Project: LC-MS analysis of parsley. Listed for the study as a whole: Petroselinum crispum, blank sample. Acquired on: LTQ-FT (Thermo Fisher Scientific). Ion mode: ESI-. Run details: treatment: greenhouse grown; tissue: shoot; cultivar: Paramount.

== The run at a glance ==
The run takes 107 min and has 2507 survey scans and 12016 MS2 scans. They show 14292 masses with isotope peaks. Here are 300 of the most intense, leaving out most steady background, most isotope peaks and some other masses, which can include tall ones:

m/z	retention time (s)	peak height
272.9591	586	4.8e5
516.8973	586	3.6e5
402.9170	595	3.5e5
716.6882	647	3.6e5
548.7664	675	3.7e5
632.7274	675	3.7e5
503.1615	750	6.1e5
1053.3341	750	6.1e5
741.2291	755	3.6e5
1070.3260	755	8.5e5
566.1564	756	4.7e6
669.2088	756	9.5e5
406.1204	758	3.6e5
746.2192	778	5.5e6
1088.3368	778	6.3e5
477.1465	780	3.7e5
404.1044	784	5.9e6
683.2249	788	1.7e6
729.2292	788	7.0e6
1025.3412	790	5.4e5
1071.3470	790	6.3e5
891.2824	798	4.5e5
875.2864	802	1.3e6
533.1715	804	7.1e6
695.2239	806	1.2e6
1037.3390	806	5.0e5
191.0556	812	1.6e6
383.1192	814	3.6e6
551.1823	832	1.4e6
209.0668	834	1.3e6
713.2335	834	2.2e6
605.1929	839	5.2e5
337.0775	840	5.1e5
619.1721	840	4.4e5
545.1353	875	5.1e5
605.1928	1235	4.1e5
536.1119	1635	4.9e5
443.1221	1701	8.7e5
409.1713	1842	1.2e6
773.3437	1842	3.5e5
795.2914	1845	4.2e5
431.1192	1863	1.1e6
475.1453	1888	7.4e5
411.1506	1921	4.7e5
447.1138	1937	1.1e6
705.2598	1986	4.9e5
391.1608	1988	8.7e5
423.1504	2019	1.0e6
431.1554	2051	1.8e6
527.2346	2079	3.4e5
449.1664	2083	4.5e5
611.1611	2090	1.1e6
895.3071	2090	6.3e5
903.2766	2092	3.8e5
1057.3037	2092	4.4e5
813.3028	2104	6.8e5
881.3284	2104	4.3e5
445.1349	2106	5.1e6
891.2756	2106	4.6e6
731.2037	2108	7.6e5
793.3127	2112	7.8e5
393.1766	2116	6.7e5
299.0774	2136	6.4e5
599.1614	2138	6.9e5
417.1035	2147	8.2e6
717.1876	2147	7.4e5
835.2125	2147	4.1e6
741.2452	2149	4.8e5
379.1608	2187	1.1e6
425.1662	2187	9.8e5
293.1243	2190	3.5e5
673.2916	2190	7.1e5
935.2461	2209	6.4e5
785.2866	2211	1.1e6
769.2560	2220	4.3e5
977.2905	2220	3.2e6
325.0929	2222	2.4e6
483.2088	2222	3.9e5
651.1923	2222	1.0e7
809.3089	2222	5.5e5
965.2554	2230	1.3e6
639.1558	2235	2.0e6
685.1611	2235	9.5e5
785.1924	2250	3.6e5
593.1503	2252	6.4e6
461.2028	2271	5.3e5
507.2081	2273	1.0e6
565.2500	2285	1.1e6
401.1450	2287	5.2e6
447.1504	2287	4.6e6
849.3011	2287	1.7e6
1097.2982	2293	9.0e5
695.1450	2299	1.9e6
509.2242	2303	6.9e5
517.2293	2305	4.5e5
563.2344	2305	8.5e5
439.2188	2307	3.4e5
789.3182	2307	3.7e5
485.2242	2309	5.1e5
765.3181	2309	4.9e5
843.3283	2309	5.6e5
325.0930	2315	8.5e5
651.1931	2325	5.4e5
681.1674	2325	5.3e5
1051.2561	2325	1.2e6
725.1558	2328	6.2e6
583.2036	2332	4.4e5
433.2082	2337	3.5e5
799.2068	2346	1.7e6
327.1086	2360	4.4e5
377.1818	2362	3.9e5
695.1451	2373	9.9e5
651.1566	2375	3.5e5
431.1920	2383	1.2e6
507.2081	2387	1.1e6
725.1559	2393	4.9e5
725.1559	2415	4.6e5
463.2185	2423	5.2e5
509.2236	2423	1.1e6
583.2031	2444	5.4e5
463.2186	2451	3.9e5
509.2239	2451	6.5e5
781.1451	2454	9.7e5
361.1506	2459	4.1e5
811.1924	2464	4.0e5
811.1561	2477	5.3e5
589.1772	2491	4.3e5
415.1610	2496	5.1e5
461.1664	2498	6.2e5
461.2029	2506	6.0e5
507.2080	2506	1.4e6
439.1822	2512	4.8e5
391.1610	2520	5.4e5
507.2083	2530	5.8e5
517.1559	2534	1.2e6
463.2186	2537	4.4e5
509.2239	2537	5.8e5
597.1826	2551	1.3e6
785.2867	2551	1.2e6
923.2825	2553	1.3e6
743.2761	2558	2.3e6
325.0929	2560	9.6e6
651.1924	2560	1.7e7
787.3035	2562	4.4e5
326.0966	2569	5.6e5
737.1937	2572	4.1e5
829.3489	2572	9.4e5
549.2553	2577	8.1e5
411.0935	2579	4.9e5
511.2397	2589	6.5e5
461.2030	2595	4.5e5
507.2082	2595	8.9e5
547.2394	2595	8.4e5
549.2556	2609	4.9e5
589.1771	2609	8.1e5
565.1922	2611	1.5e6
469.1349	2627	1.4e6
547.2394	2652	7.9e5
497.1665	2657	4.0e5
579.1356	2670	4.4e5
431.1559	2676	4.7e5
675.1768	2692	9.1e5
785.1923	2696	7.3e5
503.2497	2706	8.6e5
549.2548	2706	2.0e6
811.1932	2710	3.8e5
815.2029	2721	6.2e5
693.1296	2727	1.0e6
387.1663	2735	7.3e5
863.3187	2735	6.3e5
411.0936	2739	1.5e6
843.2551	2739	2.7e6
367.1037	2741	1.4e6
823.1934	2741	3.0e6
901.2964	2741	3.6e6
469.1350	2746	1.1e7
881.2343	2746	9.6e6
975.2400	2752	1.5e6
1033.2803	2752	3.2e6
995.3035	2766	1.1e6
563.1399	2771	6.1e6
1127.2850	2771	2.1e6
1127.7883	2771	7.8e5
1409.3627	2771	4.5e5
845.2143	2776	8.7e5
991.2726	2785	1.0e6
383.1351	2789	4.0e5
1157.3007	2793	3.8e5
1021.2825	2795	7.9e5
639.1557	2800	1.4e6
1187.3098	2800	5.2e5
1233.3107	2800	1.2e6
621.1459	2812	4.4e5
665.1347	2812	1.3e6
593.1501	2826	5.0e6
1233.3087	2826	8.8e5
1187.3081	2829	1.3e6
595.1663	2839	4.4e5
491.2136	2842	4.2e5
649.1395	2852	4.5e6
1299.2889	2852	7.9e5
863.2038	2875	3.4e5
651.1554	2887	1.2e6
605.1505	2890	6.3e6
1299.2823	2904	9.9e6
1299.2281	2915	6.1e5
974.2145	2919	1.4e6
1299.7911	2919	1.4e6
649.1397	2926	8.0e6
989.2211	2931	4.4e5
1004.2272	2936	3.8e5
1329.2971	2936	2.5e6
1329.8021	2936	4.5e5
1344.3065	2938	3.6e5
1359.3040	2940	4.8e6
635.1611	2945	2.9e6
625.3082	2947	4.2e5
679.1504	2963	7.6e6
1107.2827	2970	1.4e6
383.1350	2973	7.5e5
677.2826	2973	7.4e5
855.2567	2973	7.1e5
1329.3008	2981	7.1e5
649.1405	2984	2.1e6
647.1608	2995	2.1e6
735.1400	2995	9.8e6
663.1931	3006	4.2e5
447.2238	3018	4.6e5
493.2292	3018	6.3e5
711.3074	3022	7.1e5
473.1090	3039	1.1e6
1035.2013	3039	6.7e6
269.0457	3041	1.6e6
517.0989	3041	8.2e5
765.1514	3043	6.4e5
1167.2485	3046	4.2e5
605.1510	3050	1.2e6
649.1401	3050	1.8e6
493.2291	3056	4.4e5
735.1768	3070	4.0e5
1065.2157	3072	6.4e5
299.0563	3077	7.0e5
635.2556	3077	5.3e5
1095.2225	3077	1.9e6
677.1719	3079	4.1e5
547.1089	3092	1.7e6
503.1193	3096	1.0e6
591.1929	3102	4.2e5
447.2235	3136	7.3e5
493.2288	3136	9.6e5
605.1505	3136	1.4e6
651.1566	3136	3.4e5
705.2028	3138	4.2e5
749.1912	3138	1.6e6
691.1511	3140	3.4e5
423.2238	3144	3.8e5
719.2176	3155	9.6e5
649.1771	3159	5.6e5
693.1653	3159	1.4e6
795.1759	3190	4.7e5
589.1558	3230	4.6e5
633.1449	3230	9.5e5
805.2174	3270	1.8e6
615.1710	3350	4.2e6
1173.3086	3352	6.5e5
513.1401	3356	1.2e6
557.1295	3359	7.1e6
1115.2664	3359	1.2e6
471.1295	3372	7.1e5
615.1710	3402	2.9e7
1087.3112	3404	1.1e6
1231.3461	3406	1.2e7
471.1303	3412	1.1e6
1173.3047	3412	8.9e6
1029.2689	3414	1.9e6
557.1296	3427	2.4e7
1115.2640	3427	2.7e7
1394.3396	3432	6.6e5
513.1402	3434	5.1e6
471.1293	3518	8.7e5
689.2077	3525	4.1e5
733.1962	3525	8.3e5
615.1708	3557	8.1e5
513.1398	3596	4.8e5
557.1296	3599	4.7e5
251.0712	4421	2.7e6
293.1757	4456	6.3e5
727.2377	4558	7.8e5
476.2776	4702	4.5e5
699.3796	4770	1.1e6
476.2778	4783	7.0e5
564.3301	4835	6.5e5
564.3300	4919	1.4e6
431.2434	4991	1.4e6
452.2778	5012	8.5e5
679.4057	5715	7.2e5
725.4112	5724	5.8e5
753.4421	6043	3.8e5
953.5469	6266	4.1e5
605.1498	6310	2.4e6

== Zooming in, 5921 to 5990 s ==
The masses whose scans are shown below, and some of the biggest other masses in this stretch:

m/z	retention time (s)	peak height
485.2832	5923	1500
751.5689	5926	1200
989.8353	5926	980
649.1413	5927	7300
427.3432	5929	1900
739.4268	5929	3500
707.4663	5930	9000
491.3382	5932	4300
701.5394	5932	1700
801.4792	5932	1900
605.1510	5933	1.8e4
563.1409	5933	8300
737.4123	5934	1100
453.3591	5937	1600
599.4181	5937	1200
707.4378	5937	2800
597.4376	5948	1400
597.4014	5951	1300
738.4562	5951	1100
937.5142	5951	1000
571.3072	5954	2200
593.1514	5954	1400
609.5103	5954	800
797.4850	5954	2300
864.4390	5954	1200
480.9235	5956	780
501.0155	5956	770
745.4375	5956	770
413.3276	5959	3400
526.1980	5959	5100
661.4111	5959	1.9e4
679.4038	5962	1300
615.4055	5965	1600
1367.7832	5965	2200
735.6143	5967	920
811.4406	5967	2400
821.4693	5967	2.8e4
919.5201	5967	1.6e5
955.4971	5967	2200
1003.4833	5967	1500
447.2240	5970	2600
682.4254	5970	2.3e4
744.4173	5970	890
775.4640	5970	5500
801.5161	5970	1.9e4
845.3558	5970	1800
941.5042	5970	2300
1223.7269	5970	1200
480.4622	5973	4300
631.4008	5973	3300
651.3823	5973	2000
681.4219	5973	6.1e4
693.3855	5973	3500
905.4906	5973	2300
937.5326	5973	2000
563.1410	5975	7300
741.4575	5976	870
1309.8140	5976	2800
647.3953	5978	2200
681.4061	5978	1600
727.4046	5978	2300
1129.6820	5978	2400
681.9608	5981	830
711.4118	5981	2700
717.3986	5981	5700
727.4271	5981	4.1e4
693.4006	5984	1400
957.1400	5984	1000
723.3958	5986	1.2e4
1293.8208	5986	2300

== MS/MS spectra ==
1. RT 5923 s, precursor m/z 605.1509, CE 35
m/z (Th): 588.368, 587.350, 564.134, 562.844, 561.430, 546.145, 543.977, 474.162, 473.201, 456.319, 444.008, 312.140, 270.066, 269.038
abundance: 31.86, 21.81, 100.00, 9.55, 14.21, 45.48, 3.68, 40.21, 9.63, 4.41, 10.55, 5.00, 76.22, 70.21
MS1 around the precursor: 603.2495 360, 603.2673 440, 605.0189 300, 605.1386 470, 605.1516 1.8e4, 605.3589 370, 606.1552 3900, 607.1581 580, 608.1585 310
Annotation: Ion formula probably C28H29O15-. A better scan would help confirm this. Some main peaks are unassigned, so the spectrum may be mixed.

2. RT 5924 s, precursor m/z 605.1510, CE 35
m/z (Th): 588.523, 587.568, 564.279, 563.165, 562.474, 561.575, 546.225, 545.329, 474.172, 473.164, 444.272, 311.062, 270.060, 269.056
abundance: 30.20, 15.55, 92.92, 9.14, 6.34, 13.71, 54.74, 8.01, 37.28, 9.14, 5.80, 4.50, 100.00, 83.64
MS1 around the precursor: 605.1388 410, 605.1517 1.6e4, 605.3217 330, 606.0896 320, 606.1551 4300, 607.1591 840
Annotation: Ion formula probably C28H29O15-. Some main peaks are unassigned, so the spectrum may be mixed.

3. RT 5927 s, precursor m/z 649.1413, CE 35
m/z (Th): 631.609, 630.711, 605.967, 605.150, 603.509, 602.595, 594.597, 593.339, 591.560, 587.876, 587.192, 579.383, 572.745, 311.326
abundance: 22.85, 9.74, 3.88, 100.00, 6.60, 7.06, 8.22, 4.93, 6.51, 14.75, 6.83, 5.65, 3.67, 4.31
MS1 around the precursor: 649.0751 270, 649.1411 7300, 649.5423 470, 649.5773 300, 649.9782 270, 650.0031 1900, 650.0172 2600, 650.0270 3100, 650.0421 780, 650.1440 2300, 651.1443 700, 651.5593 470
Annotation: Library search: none. Candidate ion formulas, none certain: C29H29O17-, score 0.14; C21H35N2O17P2-, score 0.11. Neutral losses: CO2 to 605.150.

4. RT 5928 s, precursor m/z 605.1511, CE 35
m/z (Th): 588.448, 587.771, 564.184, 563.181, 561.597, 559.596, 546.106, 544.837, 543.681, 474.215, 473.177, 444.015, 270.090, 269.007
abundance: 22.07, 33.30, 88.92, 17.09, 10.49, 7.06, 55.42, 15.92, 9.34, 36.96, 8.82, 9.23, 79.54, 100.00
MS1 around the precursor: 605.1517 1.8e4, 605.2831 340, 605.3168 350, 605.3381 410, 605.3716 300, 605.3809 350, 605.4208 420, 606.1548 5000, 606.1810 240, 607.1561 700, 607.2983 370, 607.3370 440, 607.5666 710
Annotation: Ion formula probably C28H29O15-. A better scan would help confirm this.

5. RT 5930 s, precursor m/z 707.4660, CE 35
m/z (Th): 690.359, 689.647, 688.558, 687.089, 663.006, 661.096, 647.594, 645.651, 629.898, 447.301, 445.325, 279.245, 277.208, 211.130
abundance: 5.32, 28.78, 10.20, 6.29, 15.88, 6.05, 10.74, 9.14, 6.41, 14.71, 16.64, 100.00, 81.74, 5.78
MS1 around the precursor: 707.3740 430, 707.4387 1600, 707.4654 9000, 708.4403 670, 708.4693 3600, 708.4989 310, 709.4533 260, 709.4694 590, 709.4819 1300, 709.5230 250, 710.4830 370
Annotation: [M+Na-2H]- of C38H71O8P; a weak lead is CCCCCC=CCC=CCCCCCCCC(=O)OC(COC(=O)CCCCCCCCCCCCCCC)COP(=O)(O)OC or something close to it. This ion alone may not settle the call.
Fragment ions:
  447.301 C25H45NaO3P-

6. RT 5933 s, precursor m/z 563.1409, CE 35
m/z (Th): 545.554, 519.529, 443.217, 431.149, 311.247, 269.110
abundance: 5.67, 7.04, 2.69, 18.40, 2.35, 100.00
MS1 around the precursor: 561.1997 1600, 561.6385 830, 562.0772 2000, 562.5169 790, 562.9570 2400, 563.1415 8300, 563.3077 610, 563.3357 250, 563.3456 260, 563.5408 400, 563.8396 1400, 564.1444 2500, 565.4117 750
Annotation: Ion formula C26H27O14-; adduct and structure open. A better scan would help confirm this. Some main peaks are unassigned, so the spectrum may be mixed.

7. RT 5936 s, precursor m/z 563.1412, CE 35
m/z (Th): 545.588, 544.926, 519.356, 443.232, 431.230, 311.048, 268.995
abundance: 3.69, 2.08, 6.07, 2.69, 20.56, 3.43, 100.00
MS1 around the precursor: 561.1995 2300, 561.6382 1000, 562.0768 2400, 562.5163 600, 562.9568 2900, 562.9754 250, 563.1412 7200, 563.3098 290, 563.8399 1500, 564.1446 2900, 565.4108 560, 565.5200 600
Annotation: Ion formula C26H27O14-; adduct and structure open. A better scan would help confirm this.

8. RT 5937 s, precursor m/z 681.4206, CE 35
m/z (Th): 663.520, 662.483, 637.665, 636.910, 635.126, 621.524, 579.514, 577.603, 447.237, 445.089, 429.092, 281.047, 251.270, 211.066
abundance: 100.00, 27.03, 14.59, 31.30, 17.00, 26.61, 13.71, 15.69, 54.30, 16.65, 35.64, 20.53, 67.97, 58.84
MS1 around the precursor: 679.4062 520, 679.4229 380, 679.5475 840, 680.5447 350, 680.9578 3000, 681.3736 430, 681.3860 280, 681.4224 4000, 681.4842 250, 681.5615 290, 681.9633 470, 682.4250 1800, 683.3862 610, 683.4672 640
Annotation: Ion formula probably C37H61O11-. A better scan would help confirm this. Some main peaks are unassigned, so the spectrum may be mixed. The spectrum may be mixed.

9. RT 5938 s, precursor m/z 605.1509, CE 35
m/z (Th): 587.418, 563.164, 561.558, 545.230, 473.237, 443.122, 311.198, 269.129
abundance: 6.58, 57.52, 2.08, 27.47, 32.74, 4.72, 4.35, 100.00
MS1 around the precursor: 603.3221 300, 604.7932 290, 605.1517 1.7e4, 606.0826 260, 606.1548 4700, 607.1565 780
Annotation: Ion formula probably C28H29O15-. A better scan would help confirm this. Some main peaks are unassigned, so the spectrum may be mixed.

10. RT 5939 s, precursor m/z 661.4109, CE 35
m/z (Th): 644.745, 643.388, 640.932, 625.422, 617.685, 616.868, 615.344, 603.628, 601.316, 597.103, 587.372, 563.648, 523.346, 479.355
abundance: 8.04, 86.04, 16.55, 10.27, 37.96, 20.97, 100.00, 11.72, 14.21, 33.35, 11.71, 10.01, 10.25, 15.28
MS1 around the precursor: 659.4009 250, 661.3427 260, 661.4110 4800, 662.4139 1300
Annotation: Ion formula probably C41H57O7-. A better scan would help confirm this. Some main peaks are unassigned, so the spectrum may be mixed.

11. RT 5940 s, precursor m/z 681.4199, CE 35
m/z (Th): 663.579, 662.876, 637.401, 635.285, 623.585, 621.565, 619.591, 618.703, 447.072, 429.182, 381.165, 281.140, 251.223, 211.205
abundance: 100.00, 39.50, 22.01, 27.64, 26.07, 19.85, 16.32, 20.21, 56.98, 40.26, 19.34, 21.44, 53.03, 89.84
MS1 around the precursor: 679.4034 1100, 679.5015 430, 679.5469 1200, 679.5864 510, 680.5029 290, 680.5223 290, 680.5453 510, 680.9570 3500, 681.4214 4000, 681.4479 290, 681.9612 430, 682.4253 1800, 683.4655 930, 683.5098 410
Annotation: Ion formula probably C37H61O11-. A better scan would help confirm this. Some main peaks are unassigned, so the spectrum may be mixed. The spectrum may be mixed.

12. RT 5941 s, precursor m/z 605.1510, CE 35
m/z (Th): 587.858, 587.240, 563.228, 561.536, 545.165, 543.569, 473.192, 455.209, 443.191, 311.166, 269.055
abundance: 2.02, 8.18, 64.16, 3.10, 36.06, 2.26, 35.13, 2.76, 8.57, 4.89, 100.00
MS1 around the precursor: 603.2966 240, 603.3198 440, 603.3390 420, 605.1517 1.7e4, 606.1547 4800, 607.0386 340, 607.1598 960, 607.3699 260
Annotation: Ion formula probably C28H29O15-. A better scan would help confirm this. Some main peaks are unassigned, so the spectrum may be mixed.

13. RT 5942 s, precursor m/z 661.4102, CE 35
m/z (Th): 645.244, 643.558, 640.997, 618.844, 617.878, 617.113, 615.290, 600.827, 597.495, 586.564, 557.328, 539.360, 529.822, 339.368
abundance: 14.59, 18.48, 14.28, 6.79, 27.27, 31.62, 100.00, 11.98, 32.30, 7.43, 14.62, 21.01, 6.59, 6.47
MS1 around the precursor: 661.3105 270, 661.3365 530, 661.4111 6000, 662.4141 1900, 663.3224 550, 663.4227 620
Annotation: Ion formula probably C41H57O7-. A better scan would help confirm this. Some main peaks are unassigned, so the spectrum may be mixed.

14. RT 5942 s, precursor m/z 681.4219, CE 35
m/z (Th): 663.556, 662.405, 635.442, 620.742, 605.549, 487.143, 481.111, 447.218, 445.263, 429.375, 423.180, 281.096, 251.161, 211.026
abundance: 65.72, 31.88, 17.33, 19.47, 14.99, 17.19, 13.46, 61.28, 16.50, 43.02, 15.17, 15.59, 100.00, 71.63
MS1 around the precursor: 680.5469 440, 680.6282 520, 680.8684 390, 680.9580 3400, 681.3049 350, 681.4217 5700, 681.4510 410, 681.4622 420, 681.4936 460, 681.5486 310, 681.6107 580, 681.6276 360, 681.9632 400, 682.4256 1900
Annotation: Ion formula probably C37H61O11-. A better scan would help confirm this. Some main peaks are unassigned, so the spectrum may be mixed. The spectrum may be mixed.

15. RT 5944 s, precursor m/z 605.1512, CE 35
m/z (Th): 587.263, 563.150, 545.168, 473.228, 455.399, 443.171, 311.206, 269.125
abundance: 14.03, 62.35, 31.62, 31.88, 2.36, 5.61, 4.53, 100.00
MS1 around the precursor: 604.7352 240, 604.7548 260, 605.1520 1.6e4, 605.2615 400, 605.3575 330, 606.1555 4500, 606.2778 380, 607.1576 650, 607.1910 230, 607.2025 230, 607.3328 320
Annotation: Ion formula probably C28H29O15-. A better scan would help confirm this.

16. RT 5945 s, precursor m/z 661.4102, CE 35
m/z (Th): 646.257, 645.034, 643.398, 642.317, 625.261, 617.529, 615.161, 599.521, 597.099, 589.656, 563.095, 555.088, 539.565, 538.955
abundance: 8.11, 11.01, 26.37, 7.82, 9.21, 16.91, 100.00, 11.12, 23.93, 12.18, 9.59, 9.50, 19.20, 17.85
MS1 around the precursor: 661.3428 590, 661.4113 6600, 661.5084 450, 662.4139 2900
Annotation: Ion formula probably C41H57O7-. A better scan would help confirm this. Some main peaks are unassigned, so the spectrum may be mixed.

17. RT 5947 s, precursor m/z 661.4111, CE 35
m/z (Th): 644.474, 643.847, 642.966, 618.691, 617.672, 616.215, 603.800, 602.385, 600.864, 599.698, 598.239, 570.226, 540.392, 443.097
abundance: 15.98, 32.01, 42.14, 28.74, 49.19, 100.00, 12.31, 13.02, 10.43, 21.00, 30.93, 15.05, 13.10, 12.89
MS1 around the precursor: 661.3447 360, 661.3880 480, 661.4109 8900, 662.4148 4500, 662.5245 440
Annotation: Ion formula probably C41H57O7-. A better scan would help confirm this. Some main peaks are unassigned, so the spectrum may be mixed.

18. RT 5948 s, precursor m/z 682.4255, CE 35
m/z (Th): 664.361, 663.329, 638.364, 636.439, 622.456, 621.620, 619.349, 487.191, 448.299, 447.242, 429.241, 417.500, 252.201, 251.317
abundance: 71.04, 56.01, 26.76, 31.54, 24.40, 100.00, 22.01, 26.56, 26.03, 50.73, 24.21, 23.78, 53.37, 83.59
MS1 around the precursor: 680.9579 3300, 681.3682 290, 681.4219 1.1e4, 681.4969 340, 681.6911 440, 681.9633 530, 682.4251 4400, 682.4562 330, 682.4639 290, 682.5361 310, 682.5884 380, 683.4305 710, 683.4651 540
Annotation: Ion formula probably C37H61O11-. The selected precursor is its M+1 isotope peak.

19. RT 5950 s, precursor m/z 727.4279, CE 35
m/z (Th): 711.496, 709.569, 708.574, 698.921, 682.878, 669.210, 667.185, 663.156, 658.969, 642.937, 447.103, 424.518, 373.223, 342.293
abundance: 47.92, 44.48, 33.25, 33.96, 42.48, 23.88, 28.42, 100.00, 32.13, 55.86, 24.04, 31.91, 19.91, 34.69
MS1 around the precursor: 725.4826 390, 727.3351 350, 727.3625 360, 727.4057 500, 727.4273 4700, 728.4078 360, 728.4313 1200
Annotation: Ion formula probably C38H63O13-. This ion alone may not settle the call. Some main peaks are unassigned, so the spectrum may be mixed.

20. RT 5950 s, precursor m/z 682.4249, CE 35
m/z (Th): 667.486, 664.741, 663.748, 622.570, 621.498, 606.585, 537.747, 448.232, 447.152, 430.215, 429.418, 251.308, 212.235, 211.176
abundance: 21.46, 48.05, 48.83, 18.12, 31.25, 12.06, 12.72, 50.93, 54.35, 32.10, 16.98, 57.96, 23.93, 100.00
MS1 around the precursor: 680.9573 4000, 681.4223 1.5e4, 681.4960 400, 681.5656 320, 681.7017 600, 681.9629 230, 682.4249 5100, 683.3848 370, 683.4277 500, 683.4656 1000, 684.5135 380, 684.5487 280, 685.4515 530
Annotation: Ion formula probably C37H61O11-. The selected precursor is its M+1 isotope peak.

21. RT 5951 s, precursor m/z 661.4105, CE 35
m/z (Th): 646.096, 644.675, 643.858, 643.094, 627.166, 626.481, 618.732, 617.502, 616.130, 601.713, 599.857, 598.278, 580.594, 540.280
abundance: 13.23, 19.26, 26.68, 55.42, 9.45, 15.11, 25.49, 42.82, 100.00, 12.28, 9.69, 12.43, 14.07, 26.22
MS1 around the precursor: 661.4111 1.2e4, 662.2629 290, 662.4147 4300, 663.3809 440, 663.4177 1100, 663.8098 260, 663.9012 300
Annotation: Ion formula probably C41H57O7-. A better scan would help confirm this. Some main peaks are unassigned, so the spectrum may be mixed.

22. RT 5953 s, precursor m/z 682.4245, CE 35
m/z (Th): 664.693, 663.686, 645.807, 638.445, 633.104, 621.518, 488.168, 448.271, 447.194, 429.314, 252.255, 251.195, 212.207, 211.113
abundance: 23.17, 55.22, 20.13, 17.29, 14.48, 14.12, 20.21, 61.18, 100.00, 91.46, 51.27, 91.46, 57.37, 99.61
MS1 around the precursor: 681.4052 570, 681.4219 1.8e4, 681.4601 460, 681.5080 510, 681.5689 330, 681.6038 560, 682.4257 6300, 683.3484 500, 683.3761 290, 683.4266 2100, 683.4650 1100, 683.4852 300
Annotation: Ion formula probably C37H61O11-. The selected precursor is its M+1 isotope peak.

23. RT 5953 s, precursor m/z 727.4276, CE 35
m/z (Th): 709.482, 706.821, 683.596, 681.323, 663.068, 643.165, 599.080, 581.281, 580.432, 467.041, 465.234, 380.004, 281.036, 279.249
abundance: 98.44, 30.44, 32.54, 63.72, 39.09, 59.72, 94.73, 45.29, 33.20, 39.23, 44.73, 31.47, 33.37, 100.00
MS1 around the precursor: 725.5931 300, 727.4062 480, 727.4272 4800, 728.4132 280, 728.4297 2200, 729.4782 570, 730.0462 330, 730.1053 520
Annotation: Ion formula probably C38H63O13-. This ion alone may not settle the call. Some main peaks are unassigned, so the spectrum may be mixed.

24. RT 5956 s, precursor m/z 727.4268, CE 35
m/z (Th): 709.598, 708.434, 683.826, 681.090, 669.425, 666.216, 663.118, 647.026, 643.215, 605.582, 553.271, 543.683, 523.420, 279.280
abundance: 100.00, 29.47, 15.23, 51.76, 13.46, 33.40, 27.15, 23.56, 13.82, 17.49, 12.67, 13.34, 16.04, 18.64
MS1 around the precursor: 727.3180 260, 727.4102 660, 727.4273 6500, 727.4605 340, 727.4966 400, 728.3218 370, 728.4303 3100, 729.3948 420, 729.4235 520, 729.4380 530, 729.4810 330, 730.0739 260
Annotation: Ion formula probably C38H63O13-. Some main peaks are unassigned, so the spectrum may be mixed.

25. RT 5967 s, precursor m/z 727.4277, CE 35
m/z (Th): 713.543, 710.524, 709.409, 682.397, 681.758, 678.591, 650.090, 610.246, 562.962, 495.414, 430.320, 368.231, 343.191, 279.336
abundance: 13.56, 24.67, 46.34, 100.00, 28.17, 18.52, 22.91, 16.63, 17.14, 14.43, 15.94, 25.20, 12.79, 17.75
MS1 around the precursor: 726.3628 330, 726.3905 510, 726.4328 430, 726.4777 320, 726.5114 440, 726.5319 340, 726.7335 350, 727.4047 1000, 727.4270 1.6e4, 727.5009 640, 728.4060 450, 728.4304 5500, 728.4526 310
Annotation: Ion formula probably C38H63O13-. This ion alone may not settle the call. Some main peaks are unassigned, so the spectrum may be mixed.

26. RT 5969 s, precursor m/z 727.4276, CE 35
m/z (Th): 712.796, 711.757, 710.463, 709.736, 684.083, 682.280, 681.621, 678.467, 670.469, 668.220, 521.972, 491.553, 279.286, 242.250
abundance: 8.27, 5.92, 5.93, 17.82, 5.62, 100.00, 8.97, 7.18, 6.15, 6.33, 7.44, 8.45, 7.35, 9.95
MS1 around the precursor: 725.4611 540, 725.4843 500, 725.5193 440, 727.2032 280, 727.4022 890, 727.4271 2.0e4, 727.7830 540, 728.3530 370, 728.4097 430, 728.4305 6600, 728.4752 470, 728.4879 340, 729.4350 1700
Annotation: Ion formula probably C38H63O13-. This ion alone may not settle the call. Some main peaks are unassigned, so the spectrum may be mixed.

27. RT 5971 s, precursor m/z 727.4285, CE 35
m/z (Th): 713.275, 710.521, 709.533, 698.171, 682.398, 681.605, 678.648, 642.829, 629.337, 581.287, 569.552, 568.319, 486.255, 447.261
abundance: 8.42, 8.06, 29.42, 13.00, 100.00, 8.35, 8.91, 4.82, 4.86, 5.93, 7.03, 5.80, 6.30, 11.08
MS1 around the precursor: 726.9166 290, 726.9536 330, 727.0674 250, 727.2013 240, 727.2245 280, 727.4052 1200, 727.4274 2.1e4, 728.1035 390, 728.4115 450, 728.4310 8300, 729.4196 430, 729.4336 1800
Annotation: Ion formula probably C38H63O13-. This ion alone may not settle the call.

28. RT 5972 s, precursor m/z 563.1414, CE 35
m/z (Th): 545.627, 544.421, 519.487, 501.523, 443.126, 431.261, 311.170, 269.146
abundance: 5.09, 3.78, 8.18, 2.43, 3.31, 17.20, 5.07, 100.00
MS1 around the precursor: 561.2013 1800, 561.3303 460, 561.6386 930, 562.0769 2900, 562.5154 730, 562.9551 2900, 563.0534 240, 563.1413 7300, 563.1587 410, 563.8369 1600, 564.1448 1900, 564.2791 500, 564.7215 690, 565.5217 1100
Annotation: Ion formula probably C26H27O14-. A better scan would help confirm this. Some main peaks are unassigned, so the spectrum may be mixed.

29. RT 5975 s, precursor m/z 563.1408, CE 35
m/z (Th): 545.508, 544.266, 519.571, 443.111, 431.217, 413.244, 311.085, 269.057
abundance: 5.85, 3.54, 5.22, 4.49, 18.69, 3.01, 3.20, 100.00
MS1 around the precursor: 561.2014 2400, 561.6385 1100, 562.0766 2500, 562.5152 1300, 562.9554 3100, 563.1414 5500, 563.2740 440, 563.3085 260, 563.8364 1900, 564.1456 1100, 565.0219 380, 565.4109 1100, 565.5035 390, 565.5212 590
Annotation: Ion formula C26H27O14-; adduct and structure open. A better scan would help confirm this. Some main peaks are unassigned, so the spectrum may be mixed. The spectrum may be mixed.

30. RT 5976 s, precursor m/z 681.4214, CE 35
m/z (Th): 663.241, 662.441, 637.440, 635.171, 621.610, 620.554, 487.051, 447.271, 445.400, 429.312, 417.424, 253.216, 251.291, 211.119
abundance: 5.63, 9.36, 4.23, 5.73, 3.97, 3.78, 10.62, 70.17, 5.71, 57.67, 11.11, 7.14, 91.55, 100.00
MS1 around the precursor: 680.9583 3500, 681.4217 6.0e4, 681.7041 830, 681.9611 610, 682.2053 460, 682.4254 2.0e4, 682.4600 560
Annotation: Ion formula probably C37H61O11-. A better scan would help confirm this. Some main peaks are unassigned, so the spectrum may be mixed.

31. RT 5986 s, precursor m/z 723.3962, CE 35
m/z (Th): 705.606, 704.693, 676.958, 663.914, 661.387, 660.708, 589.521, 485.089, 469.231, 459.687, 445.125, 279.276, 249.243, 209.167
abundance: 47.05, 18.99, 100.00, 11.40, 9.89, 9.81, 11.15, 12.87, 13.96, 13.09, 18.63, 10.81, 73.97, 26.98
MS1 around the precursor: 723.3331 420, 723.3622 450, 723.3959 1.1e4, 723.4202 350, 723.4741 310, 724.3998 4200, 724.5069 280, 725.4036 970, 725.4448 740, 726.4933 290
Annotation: Ion formula probably C38H59O13-. Some main peaks are unassigned, so the spectrum may be mixed.

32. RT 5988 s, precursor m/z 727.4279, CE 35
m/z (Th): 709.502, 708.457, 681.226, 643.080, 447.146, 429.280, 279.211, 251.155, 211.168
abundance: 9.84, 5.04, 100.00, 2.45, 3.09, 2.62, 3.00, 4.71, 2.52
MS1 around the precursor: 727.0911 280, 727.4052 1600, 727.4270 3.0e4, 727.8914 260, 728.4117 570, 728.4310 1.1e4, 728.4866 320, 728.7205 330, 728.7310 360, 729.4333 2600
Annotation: Ion formula probably C38H63O13-. This ion alone may not settle the call. Some main peaks are unassigned, so the spectrum may be mixed.

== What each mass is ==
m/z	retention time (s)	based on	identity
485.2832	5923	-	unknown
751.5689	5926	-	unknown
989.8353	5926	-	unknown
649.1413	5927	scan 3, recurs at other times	unknown (perhaps background, or a peak's tail)
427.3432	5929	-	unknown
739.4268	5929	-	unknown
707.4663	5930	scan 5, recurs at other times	tentatively CCCCCC=CCC=CCCCCCCCC(=O)OC(COC(=O)CCCCCCCCCCCCCCC)COP(=O)(O)OC or an isomer, C38H71O8P [M+Na-2H]- (perhaps background, or a peak's tail)
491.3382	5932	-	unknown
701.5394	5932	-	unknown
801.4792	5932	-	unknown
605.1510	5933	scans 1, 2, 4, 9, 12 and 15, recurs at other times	tentatively C28H29O15- (the spectrum may be mixed) (perhaps background, or a peak's tail)
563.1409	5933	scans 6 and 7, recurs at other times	probably C26H27O14- (the spectrum may be mixed) (perhaps background, or a peak's tail)
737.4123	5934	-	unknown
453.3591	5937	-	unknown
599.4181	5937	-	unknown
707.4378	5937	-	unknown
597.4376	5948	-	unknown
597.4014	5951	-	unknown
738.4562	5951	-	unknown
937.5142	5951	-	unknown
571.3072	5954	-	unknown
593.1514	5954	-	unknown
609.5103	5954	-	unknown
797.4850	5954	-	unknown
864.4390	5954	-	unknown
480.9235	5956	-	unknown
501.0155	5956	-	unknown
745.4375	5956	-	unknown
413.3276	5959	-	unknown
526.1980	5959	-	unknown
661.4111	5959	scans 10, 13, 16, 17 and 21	tentatively C41H57O7- (the spectrum may be mixed)
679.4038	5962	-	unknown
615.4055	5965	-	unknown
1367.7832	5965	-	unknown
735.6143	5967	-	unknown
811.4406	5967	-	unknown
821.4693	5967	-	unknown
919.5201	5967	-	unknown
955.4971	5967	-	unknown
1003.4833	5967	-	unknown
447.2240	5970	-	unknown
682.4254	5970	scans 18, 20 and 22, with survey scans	probably an isotope peak of 681.4219
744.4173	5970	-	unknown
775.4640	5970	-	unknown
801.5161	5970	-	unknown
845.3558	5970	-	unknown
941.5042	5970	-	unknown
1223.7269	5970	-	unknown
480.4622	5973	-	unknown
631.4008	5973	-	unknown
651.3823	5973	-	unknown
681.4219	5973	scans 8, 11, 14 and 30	tentatively C37H61O11- (the spectrum may be mixed)
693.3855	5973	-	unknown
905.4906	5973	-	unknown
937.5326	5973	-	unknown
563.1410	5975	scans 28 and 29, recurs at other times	tentatively C26H27O14- (the spectrum may be mixed) (perhaps background, or a peak's tail)
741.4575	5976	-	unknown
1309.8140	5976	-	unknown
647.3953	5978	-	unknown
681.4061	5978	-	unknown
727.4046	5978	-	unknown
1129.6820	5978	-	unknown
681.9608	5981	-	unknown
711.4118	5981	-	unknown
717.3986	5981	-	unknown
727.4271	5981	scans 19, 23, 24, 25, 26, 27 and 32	tentatively C38H63O13- (the spectrum may be mixed)
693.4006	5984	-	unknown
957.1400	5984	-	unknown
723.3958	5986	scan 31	tentatively C38H59O13- (the spectrum may be mixed)
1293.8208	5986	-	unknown